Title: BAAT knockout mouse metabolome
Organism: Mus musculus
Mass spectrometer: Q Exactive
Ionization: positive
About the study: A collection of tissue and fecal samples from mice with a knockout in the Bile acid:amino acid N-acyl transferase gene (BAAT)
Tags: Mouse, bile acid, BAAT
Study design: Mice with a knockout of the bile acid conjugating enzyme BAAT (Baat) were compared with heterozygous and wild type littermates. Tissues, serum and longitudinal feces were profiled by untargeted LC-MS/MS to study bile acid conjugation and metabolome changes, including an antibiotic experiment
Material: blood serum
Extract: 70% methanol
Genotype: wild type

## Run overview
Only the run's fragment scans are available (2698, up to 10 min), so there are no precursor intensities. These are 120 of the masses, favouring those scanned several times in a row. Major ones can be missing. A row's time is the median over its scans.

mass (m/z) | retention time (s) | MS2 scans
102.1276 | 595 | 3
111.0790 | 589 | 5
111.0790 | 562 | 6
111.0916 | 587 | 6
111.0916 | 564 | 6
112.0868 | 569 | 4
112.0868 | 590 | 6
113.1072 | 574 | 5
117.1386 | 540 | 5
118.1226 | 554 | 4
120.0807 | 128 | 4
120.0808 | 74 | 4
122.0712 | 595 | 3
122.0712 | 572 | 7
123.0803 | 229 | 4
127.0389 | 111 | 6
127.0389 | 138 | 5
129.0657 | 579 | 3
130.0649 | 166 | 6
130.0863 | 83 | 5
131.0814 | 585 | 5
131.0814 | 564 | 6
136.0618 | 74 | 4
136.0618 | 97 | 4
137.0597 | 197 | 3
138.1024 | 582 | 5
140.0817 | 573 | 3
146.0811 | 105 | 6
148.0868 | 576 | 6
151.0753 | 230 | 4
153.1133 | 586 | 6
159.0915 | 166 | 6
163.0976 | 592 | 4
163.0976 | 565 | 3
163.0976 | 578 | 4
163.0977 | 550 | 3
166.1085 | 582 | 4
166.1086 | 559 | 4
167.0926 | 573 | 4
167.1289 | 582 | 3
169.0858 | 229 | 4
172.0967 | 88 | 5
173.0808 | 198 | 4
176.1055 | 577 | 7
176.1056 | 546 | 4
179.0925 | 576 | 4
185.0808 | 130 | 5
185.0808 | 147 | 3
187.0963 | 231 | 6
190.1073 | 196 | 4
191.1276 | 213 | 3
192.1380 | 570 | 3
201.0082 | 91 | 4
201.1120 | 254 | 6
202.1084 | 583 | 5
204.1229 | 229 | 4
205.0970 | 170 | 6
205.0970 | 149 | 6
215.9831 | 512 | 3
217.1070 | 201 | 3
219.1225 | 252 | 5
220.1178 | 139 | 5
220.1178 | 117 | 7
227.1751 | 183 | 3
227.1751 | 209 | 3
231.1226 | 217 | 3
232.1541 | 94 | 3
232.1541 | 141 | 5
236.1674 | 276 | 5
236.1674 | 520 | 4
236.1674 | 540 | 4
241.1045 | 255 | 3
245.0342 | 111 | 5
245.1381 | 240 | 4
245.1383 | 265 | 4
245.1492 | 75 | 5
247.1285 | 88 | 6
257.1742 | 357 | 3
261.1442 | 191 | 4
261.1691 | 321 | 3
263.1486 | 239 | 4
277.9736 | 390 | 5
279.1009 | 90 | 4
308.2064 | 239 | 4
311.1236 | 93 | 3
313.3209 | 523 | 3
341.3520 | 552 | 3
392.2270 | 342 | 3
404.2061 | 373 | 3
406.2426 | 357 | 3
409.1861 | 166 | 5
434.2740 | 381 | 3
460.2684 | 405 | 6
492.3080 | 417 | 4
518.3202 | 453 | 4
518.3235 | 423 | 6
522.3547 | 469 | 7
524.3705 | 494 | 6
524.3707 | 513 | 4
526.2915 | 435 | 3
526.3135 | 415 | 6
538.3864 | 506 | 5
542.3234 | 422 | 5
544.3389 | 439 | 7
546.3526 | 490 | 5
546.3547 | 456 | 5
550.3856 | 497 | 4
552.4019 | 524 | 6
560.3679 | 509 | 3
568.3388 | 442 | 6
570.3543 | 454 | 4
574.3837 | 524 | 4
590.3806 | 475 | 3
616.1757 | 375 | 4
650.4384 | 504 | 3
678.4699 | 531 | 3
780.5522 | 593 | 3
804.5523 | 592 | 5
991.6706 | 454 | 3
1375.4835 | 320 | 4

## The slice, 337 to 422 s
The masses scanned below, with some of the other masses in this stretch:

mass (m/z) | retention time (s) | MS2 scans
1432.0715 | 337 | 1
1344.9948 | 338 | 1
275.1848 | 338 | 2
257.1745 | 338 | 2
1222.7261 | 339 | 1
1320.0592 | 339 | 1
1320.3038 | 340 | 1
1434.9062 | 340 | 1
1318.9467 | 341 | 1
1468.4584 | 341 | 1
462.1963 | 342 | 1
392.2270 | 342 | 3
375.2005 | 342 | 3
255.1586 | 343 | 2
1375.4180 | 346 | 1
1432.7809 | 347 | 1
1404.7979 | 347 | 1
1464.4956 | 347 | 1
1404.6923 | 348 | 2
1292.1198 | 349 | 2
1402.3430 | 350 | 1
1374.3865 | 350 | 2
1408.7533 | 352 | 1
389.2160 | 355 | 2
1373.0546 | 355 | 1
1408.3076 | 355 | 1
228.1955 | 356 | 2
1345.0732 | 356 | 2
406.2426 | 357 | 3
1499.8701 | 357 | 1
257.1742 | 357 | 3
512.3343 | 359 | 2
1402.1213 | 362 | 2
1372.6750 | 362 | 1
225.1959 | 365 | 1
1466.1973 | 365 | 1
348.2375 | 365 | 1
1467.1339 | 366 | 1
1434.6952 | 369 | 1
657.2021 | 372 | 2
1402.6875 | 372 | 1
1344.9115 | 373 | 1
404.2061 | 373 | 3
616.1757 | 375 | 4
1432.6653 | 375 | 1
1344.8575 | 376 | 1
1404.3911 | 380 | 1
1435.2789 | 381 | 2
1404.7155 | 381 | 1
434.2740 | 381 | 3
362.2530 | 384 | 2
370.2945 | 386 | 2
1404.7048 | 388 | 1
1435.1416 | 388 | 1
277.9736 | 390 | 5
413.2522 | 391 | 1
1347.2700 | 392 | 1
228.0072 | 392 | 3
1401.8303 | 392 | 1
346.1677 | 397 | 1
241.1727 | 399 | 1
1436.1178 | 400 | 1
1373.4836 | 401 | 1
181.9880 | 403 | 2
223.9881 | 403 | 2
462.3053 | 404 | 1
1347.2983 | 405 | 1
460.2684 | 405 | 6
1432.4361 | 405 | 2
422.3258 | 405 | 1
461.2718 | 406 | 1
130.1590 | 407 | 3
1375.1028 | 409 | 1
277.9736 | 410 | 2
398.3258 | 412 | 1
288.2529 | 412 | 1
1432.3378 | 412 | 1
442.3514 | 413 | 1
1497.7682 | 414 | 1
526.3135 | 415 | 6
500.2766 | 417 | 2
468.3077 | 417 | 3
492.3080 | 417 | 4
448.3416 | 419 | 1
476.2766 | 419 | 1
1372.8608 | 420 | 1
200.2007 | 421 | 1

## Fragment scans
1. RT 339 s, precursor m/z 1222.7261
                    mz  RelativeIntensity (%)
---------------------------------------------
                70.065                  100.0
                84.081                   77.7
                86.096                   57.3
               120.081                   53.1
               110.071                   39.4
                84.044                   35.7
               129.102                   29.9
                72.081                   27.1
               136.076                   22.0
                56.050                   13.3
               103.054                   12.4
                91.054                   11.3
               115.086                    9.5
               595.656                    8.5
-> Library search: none. No confident formula. Fragments with one fitting formula: 136.076 C8H10NO+, 129.102 C6H13N2O+, 120.081 C8H10N+, 115.086 C5H11N2O+, 110.071 C5H8N3+, 103.054 C8H7+, 91.054 C7H7+, 86.096 C5H12N+, 84.081 C5H10N+, 84.044 C4H6NO+, 72.081 C4H10N+, 70.065 C4H8N+, 56.050 C3H6N+.

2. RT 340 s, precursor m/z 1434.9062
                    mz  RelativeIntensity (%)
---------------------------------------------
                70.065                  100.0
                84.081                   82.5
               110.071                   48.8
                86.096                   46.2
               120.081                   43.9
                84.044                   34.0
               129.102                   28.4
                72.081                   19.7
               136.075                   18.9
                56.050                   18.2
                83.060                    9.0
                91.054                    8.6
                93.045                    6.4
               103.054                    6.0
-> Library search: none. No confident formula. Fragments with one fitting formula: 136.075 C8H10NO+, 129.102 C6H13N2O+, 120.081 C8H10N+, 110.071 C5H8N3+, 103.054 C8H7+, 93.045 C5H5N2+, 91.054 C7H7+, 86.096 C5H12N+, 84.081 C5H10N+, 84.044 C4H6NO+, 83.060 C4H7N2+, 72.081 C4H10N+, 70.065 C4H8N+, 56.050 C3H6N+.

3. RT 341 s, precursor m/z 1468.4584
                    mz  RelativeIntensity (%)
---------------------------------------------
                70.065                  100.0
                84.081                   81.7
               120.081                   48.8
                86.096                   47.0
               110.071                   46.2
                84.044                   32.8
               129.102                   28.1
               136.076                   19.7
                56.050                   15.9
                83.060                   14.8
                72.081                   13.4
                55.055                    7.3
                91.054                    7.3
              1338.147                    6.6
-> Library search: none. No confident formula. Fragments with one fitting formula: 136.076 C8H10NO+, 129.102 C6H13N2O+, 120.081 C8H10N+, 110.071 C5H8N3+, 91.054 C7H7+, 86.096 C5H12N+, 84.081 C5H10N+, 84.044 C4H6NO+, 83.060 C4H7N2+, 72.081 C4H10N+, 70.065 C4H8N+, 56.050 C3H6N+, 55.055 C4H7+.

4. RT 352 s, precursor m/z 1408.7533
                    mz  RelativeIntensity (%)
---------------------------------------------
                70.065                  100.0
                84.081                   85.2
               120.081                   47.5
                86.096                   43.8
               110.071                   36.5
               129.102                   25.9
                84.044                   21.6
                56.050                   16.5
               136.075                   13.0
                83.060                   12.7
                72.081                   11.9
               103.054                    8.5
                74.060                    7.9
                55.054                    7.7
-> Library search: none. No confident formula. Fragments with one fitting formula: 136.075 C8H10NO+, 129.102 C6H13N2O+, 120.081 C8H10N+, 110.071 C5H8N3+, 103.054 C8H7+, 86.096 C5H12N+, 84.081 C5H10N+, 84.044 C4H6NO+, 83.060 C4H7N2+, 74.060 C3H8NO+, 72.081 C4H10N+, 70.065 C4H8N+, 56.050 C3H6N+, 55.054 C4H7+.

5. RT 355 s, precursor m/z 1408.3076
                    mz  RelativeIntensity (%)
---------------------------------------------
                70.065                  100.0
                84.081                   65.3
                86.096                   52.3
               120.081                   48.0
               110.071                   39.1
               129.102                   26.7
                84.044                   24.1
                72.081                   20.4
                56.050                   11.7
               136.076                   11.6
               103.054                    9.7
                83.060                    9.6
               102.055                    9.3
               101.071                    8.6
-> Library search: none. No confident formula. Fragments with one fitting formula: 136.076 C8H10NO+, 129.102 C6H13N2O+, 120.081 C8H10N+, 110.071 C5H8N3+, 103.054 C8H7+, 102.055 C4H8NO2+, 101.071 C4H9N2O+, 86.096 C5H12N+, 84.081 C5H10N+, 84.044 C4H6NO+, 83.060 C4H7N2+, 72.081 C4H10N+, 70.065 C4H8N+, 56.050 C3H6N+.

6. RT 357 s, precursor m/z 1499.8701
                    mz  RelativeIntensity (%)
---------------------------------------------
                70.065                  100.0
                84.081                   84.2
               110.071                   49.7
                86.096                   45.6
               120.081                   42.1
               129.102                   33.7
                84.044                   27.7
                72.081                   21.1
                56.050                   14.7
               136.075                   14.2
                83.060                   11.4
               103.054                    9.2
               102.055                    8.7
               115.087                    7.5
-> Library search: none. No confident formula. Fragments with one fitting formula: 136.075 C8H10NO+, 129.102 C6H13N2O+, 120.081 C8H10N+, 115.087 C5H11N2O+, 110.071 C5H8N3+, 103.054 C8H7+, 102.055 C4H8NO2+, 86.096 C5H12N+, 84.081 C5H10N+, 84.044 C4H6NO+, 83.060 C4H7N2+, 72.081 C4H10N+, 70.065 C4H8N+, 56.050 C3H6N+.

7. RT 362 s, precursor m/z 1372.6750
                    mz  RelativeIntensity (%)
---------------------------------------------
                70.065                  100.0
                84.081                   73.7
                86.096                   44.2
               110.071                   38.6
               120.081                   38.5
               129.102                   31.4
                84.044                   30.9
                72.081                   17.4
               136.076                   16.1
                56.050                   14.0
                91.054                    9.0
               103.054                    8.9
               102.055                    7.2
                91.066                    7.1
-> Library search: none. No confident formula. Fragments with one fitting formula: 136.076 C8H10NO+, 129.102 C6H13N2O+, 120.081 C8H10N+, 110.071 C5H8N3+, 103.054 C8H7+, 102.055 C4H8NO2+, 91.054 C7H7+, 86.096 C5H12N+, 84.081 C5H10N+, 84.044 C4H6NO+, 72.081 C4H10N+, 70.065 C4H8N+, 56.050 C3H6N+.

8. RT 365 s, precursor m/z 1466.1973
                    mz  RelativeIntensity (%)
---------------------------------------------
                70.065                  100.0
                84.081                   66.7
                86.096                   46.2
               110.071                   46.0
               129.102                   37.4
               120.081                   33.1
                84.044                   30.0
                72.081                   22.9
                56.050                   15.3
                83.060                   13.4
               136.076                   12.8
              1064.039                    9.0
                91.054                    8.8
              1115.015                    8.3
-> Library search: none. No confident formula. Fragments with one fitting formula: 136.076 C8H10NO+, 129.102 C6H13N2O+, 120.081 C8H10N+, 110.071 C5H8N3+, 91.054 C7H7+, 86.096 C5H12N+, 84.081 C5H10N+, 84.044 C4H6NO+, 83.060 C4H7N2+, 72.081 C4H10N+, 70.065 C4H8N+, 56.050 C3H6N+.

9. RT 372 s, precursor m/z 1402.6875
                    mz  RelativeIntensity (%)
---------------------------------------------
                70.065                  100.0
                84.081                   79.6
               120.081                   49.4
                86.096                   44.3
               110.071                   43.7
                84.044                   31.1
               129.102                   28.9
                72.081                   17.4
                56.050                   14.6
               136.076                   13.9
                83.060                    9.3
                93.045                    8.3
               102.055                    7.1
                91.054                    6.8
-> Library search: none. No confident formula. Fragments with one fitting formula: 136.076 C8H10NO+, 129.102 C6H13N2O+, 120.081 C8H10N+, 110.071 C5H8N3+, 102.055 C4H8NO2+, 93.045 C5H5N2+, 91.054 C7H7+, 86.096 C5H12N+, 84.081 C5H10N+, 84.044 C4H6NO+, 83.060 C4H7N2+, 72.081 C4H10N+, 70.065 C4H8N+, 56.050 C3H6N+.

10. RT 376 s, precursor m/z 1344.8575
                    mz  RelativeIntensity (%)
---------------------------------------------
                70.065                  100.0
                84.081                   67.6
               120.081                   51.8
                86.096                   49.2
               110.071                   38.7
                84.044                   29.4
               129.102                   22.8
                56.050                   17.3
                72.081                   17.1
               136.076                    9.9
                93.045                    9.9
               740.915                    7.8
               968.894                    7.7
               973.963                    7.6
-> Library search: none. No confident formula. Fragments with one fitting formula: 136.076 C8H10NO+, 129.102 C6H13N2O+, 120.081 C8H10N+, 110.071 C5H8N3+, 93.045 C5H5N2+, 86.096 C5H12N+, 84.081 C5H10N+, 84.044 C4H6NO+, 72.081 C4H10N+, 70.065 C4H8N+, 56.050 C3H6N+.

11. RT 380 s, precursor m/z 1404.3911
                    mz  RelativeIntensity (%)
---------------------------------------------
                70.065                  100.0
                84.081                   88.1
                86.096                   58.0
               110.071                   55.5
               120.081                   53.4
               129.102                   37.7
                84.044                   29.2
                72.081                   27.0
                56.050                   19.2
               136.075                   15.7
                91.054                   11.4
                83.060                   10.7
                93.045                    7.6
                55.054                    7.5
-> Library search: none. No confident formula. Fragments with one fitting formula: 136.075 C8H10NO+, 129.102 C6H13N2O+, 120.081 C8H10N+, 110.071 C5H8N3+, 93.045 C5H5N2+, 91.054 C7H7+, 86.096 C5H12N+, 84.081 C5H10N+, 84.044 C4H6NO+, 83.060 C4H7N2+, 72.081 C4H10N+, 70.065 C4H8N+, 56.050 C3H6N+, 55.054 C4H7+.

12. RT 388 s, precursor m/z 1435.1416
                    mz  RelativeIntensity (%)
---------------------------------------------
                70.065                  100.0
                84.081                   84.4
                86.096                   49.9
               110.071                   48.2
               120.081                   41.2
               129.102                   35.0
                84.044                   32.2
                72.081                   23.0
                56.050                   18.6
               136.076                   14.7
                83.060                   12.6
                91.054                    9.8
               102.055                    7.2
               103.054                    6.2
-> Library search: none. No confident formula. Fragments with one fitting formula: 136.076 C8H10NO+, 129.102 C6H13N2O+, 120.081 C8H10N+, 110.071 C5H8N3+, 103.054 C8H7+, 102.055 C4H8NO2+, 91.054 C7H7+, 86.096 C5H12N+, 84.081 C5H10N+, 84.044 C4H6NO+, 83.060 C4H7N2+, 72.081 C4H10N+, 70.065 C4H8N+, 56.050 C3H6N+.

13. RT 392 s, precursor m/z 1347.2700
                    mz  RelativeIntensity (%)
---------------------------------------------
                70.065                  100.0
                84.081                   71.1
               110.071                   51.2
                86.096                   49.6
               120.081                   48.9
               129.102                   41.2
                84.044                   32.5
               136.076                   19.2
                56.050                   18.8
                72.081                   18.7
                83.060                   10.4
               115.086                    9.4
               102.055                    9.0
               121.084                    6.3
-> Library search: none. No confident formula. Fragments with one fitting formula: 136.076 C8H10NO+, 129.102 C6H13N2O+, 120.081 C8H10N+, 115.086 C5H11N2O+, 110.071 C5H8N3+, 102.055 C4H8NO2+, 86.096 C5H12N+, 84.081 C5H10N+, 84.044 C4H6NO+, 83.060 C4H7N2+, 72.081 C4H10N+, 70.065 C4H8N+, 56.050 C3H6N+.

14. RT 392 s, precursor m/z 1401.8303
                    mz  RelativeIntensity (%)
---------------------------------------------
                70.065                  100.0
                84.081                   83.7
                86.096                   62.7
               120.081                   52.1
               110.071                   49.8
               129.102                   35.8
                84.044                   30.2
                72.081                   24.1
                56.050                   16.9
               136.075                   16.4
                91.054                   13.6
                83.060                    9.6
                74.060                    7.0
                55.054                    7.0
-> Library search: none. No confident formula. Fragments with one fitting formula: 136.075 C8H10NO+, 129.102 C6H13N2O+, 120.081 C8H10N+, 110.071 C5H8N3+, 91.054 C7H7+, 86.096 C5H12N+, 84.081 C5H10N+, 84.044 C4H6NO+, 83.060 C4H7N2+, 74.060 C3H8NO+, 72.081 C4H10N+, 70.065 C4H8N+, 56.050 C3H6N+, 55.054 C4H7+.

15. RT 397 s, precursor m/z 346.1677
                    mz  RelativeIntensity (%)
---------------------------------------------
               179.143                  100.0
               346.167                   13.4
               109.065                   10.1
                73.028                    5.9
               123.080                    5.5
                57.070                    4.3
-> Tentative composition C16H28NO5S+. Confidence 0.54.
Fragment ions: 57.070 = C4H9+ | 73.028 = C3H5O2+ | 109.065 = C7H9O+ | 123.080 = C8H11O+ | 179.143 = C12H19O+ | 346.167 = C16H28NO5S+ (precursor)

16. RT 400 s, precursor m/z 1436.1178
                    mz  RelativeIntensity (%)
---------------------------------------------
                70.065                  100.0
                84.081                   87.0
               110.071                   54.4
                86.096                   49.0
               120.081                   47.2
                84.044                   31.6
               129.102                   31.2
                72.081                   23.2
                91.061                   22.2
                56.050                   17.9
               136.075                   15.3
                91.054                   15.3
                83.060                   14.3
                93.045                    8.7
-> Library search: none. No confident formula. Fragments with one fitting formula: 136.075 C8H10NO+, 129.102 C6H13N2O+, 120.081 C8H10N+, 110.071 C5H8N3+, 93.045 C5H5N2+, 91.054 C7H7+, 86.096 C5H12N+, 84.081 C5H10N+, 84.044 C4H6NO+, 83.060 C4H7N2+, 72.081 C4H10N+, 70.065 C4H8N+, 56.050 C3H6N+.

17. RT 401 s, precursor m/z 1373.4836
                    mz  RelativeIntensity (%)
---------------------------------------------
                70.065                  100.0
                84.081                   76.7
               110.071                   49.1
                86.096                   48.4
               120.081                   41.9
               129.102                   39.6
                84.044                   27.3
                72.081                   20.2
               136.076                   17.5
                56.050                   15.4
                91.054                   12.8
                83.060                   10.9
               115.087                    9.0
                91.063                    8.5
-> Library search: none. No confident formula. Fragments with one fitting formula: 136.076 C8H10NO+, 129.102 C6H13N2O+, 120.081 C8H10N+, 115.087 C5H11N2O+, 110.071 C5H8N3+, 91.054 C7H7+, 86.096 C5H12N+, 84.081 C5H10N+, 84.044 C4H6NO+, 83.060 C4H7N2+, 72.081 C4H10N+, 70.065 C4H8N+, 56.050 C3H6N+.

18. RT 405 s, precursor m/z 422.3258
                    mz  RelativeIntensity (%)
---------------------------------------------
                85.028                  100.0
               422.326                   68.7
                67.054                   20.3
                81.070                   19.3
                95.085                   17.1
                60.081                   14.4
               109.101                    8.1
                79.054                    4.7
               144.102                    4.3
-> Ion formula C25H44NO4+; adduct and structure open. Confidence 1.00.
Fragment ions: 60.081 = C3H10N+ | 67.054 = C5H7+ | 79.054 = C6H7+ | 81.070 = C6H9+ | 85.028 = C4H5O2+ | 95.085 = C7H11+ | 109.101 = C8H13+ | 144.102 = C7H14NO2+ | 422.326 = C25H44NO4+ (precursor)

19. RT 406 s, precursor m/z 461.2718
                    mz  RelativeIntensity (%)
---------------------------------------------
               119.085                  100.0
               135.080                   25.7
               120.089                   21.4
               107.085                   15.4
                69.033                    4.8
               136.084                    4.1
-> Tentative composition C26H38NO6+. What was isolated is the M+1 isotope of that ion. Confidence 0.68.

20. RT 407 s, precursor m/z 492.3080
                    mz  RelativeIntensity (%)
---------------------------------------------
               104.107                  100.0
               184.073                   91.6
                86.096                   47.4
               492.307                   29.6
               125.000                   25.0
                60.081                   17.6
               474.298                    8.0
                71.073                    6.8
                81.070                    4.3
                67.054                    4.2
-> [M+H]+ of LPC 16:2, C24H46NO7P (rule-based lipid annotation). The chain is known only by its carbons and double bonds.
Fragment ions: 60.081 = C3H10N+ | 67.054 = C5H7+ | 81.070 = C6H9+ | 86.096 = C5H12N+ | 104.107 = C5H14NO+ | 125.000 = C2H6O4P+ | 184.073 = C5H15NO4P+ | 474.298 = C24H45NO6P+ | 492.307 = C24H47NO7P+ (precursor)

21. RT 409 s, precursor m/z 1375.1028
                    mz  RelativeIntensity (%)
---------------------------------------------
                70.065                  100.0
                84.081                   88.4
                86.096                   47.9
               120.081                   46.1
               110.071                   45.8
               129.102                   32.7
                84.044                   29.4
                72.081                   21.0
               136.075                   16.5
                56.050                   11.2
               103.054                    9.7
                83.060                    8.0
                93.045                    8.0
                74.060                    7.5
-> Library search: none. No confident formula. Fragments with one fitting formula: 136.075 C8H10NO+, 129.102 C6H13N2O+, 120.081 C8H10N+, 110.071 C5H8N3+, 103.054 C8H7+, 93.045 C5H5N2+, 86.096 C5H12N+, 84.081 C5H10N+, 84.044 C4H6NO+, 83.060 C4H7N2+, 74.060 C3H8NO+, 72.081 C4H10N+, 70.065 C4H8N+, 56.050 C3H6N+.

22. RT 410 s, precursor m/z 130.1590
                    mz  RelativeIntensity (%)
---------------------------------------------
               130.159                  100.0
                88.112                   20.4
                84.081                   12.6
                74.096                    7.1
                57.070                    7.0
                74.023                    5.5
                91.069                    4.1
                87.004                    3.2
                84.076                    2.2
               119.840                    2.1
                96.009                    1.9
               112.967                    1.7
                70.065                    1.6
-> Ion formula C8H20N+; adduct and structure open. Possibly formed in the source. Confidence 1.00.
Fragment ions: 57.070 = C4H9+ | 74.096 = C4H12N+ | 88.112 = C5H14N+ | 130.159 = C8H20N+ (precursor)

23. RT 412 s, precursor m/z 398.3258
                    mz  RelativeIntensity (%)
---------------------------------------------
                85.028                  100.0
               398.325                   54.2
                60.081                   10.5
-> CAR 16:1, C23H43NO4, [M+H]+; acylcarnitine by its class-specific fragments. The chain is known only by its carbons and double bonds.
Fragment ions: 60.081 = C3H10N+ | 85.028 = C4H5O2+ | 398.325 = C23H44NO4+ (precursor)

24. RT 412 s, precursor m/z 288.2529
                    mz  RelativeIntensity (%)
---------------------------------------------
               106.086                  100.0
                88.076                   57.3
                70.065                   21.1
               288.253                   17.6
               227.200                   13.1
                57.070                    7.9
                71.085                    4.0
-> [M+H]+ of Lauryl diethanolamide (C16H33NO3); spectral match. CCCCCCCCCCCC(=O)N(CCO)CCO Chain isomers are possible.
Fragment ions: 57.070 = C4H9+ | 70.065 = C4H8N+ | 71.085 = C5H11+ | 88.076 = C4H10NO+ | 106.086 = C4H12NO2+ | 227.200 = C14H27O2+ | 288.253 = C16H34NO3+ (precursor)

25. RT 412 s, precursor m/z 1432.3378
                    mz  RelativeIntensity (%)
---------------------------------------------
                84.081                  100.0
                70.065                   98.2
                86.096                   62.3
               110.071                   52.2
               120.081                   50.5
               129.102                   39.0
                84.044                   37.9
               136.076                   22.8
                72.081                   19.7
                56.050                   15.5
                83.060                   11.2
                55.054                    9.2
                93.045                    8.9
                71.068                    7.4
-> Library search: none. No confident formula. Fragments with one fitting formula: 136.076 C8H10NO+, 129.102 C6H13N2O+, 120.081 C8H10N+, 110.071 C5H8N3+, 93.045 C5H5N2+, 86.096 C5H12N+, 84.081 C5H10N+, 84.044 C4H6NO+, 83.060 C4H7N2+, 72.081 C4H10N+, 70.065 C4H8N+, 56.050 C3H6N+, 55.054 C4H7+.

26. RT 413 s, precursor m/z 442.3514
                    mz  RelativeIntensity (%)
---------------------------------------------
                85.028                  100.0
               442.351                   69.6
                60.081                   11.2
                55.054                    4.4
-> Fragments are those of a acylcarnitine. Mass fits CAR 18:1;O, C25H47NO5, as [M+H]+.
Fragment ions: 55.054 = C4H7+ | 60.081 = C3H10N+ | 85.028 = C4H5O2+ | 442.351 = C25H48NO5+ (precursor)

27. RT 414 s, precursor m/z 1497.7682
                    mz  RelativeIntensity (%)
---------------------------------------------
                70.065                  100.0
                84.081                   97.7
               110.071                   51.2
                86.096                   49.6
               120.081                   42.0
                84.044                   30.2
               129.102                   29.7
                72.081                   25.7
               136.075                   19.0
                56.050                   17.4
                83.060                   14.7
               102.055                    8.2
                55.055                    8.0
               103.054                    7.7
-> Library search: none. No confident formula. Fragments with one fitting formula: 136.075 C8H10NO+, 129.102 C6H13N2O+, 120.081 C8H10N+, 110.071 C5H8N3+, 103.054 C8H7+, 102.055 C4H8NO2+, 86.096 C5H12N+, 84.081 C5H10N+, 84.044 C4H6NO+, 83.060 C4H7N2+, 72.081 C4H10N+, 70.065 C4H8N+, 56.050 C3H6N+, 55.055 C4H7+.

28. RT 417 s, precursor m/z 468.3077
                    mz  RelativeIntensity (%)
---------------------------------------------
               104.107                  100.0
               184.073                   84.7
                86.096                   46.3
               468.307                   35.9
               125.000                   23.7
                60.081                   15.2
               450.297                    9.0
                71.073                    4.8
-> Lipid: LPC 14:0 (C22H46NO7P, [M+H]+).
Fragment ions: 60.081 = C3H10N+ | 86.096 = C5H12N+ | 104.107 = C5H14NO+ | 125.000 = C2H6O4P+ | 184.073 = C5H15NO4P+ | 450.297 = C22H45NO6P+ | 468.307 = C22H47NO7P+ (precursor)

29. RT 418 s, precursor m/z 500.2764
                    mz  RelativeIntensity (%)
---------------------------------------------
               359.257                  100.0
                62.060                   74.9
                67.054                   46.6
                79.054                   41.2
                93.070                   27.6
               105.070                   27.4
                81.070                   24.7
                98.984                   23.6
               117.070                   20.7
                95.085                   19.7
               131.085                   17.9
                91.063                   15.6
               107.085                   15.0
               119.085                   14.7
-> Level 3: LPE 20:5 | C25H42NO7P | [M+H]+.
Fragment ions: 62.060 = C2H8NO+ | 67.054 = C5H7+ | 79.054 = C6H7+ | 81.070 = C6H9+ | 93.070 = C7H9+ | 95.085 = C7H11+ | 98.984 = H4O4P+ | 105.070 = C8H9+ | 107.085 = C8H11+ | 117.070 = C9H9+ | 119.085 = C9H11+ | 131.085 = C10H11+ | 359.257 = C23H35O3+

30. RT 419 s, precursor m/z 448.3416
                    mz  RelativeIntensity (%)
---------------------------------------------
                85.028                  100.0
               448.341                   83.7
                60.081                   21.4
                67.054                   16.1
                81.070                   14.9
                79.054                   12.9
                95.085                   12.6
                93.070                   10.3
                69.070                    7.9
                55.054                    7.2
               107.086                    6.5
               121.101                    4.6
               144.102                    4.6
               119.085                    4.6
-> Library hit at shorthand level: CAR 20:4 | C27H45NO4 | [M+H]+.
Fragment ions: 55.054 = C4H7+ | 60.081 = C3H10N+ | 67.054 = C5H7+ | 69.070 = C5H9+ | 79.054 = C6H7+ | 81.070 = C6H9+ | 85.028 = C4H5O2+ | 93.070 = C7H9+ | 95.085 = C7H11+ | 107.086 = C8H11+ | 119.085 = C9H11+ | 121.101 = C9H13+ | 144.102 = C7H14NO2+ | 448.341 = C27H46NO4+ (precursor)

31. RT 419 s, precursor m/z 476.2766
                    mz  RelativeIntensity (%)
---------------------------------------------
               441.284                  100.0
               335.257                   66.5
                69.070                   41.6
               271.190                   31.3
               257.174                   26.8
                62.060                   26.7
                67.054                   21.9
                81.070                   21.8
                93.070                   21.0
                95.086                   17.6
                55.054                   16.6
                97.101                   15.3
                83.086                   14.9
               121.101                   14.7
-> lysophosphatidylethanolamine; LPE 18:3; C23H42NO7P; [M+H]+.
Fragment ions: 55.054 = C4H7+ | 62.060 = C2H8NO+ | 67.054 = C5H7+ | 69.070 = C5H9+ | 81.070 = C6H9+ | 83.086 = C6H11+ | 93.070 = C7H9+ | 95.086 = C7H11+ | 97.101 = C7H13+ | 121.101 = C9H13+ | 257.174 = C14H25O4+ | 271.190 = C15H27O4+ | 335.257 = C21H35O3+

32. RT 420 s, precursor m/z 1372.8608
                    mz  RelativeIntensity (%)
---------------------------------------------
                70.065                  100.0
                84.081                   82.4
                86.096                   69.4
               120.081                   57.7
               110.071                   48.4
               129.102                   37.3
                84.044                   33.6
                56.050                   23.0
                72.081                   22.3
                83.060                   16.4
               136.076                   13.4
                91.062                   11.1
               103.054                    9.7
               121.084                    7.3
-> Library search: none. No confident formula. Fragments with one fitting formula: 136.076 C8H10NO+, 129.102 C6H13N2O+, 120.081 C8H10N+, 110.071 C5H8N3+, 103.054 C8H7+, 86.096 C5H12N+, 84.081 C5H10N+, 84.044 C4H6NO+, 83.060 C4H7N2+, 72.081 C4H10N+, 70.065 C4H8N+, 56.050 C3H6N+.

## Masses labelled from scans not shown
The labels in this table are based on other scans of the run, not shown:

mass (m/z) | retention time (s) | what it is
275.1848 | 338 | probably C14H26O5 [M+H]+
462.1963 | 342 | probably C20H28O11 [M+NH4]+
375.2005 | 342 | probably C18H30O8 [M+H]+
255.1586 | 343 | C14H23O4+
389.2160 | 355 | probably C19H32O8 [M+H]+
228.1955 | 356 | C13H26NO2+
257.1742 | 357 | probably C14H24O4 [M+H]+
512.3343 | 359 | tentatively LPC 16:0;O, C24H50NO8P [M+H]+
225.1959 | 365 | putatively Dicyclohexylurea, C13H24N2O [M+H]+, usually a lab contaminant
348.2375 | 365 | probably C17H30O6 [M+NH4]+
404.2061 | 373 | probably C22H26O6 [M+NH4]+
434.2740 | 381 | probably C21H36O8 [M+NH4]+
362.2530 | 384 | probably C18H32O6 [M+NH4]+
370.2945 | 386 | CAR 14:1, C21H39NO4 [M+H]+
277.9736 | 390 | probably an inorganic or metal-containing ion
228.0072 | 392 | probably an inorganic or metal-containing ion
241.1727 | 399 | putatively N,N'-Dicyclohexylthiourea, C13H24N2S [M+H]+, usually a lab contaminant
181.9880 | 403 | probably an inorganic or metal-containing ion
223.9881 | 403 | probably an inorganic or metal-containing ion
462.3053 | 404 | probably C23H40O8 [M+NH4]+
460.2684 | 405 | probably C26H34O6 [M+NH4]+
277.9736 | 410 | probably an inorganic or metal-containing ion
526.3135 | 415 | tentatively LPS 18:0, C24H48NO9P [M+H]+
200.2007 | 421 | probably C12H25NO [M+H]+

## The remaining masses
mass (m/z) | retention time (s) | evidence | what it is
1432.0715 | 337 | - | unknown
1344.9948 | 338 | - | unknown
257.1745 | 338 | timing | probably [M+H-H2O]+ of the molecule that gives 275.1848 (C14H26O5)
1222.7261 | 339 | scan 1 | unknown
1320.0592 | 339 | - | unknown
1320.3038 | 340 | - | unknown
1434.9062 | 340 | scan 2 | unknown
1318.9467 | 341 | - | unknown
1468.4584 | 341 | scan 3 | unknown
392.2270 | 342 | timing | probably [M+NH4]+ of the molecule that gives 375.2005 (C18H30O8)
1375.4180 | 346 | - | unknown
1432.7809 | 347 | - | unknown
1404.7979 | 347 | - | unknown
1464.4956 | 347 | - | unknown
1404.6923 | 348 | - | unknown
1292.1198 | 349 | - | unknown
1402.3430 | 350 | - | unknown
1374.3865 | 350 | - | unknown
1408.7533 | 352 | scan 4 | unknown
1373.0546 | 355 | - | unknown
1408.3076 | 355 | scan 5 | unknown
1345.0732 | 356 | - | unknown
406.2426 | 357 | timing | probably [M+NH4]+ of the molecule that gives 389.2160 (C19H32O8)
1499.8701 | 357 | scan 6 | unknown
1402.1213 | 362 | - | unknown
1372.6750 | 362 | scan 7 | unknown
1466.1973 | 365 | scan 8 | unknown
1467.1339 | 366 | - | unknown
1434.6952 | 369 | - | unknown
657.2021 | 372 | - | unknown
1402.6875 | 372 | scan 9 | unknown
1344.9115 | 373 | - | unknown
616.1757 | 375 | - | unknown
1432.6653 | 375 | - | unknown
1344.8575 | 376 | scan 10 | unknown
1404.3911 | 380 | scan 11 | unknown
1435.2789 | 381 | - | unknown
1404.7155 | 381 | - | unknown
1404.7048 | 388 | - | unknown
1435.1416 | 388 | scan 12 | unknown
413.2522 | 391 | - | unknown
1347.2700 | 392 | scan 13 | unknown
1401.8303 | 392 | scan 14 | unknown
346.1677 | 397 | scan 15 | tentatively C16H28NO5S+
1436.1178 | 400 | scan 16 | unknown
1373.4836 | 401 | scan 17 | unknown
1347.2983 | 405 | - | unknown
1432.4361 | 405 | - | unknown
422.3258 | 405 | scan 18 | C25H44NO4+
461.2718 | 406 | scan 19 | perhaps an isotope peak of C26H38NO6+
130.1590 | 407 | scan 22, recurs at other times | C8H20N+ (perhaps background, or a peak's tail)
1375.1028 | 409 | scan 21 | unknown
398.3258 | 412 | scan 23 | CAR 16:1, C23H43NO4 [M+H]+
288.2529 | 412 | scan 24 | putatively Lauryl diethanolamide or an isomer, C16H33NO3 [M+H]+, usually a lab contaminant
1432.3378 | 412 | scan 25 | unknown
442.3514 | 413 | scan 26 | CAR 18:1;O, C25H47NO5 [M+H]+
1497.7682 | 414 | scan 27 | unknown
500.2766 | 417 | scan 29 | LPE 20:5, C25H42NO7P [M+H]+
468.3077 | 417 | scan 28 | LPC 14:0, C22H46NO7P [M+H]+
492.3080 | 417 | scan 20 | LPC 16:2, C24H46NO7P [M+H]+
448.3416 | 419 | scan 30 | putatively CAR 20:4, C27H45NO4 [M+H]+
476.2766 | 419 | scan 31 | LPE 18:3, C23H42NO7P [M+H]+
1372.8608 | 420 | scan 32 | unknown

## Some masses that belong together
- At 338 s, 2 masses probably come from one molecule, C14H26O5: 275.1848 [M+H]+ and 257.1745 [M+H-H2O]+.
- At 342 s, 2 masses probably come from one molecule, C18H30O8: 375.2005 [M+H]+ and 392.2270 [M+NH4]+.
- At 355 s, 2 masses probably come from one molecule, C19H32O8: 389.2160 [M+H]+ and 406.2426 [M+NH4]+.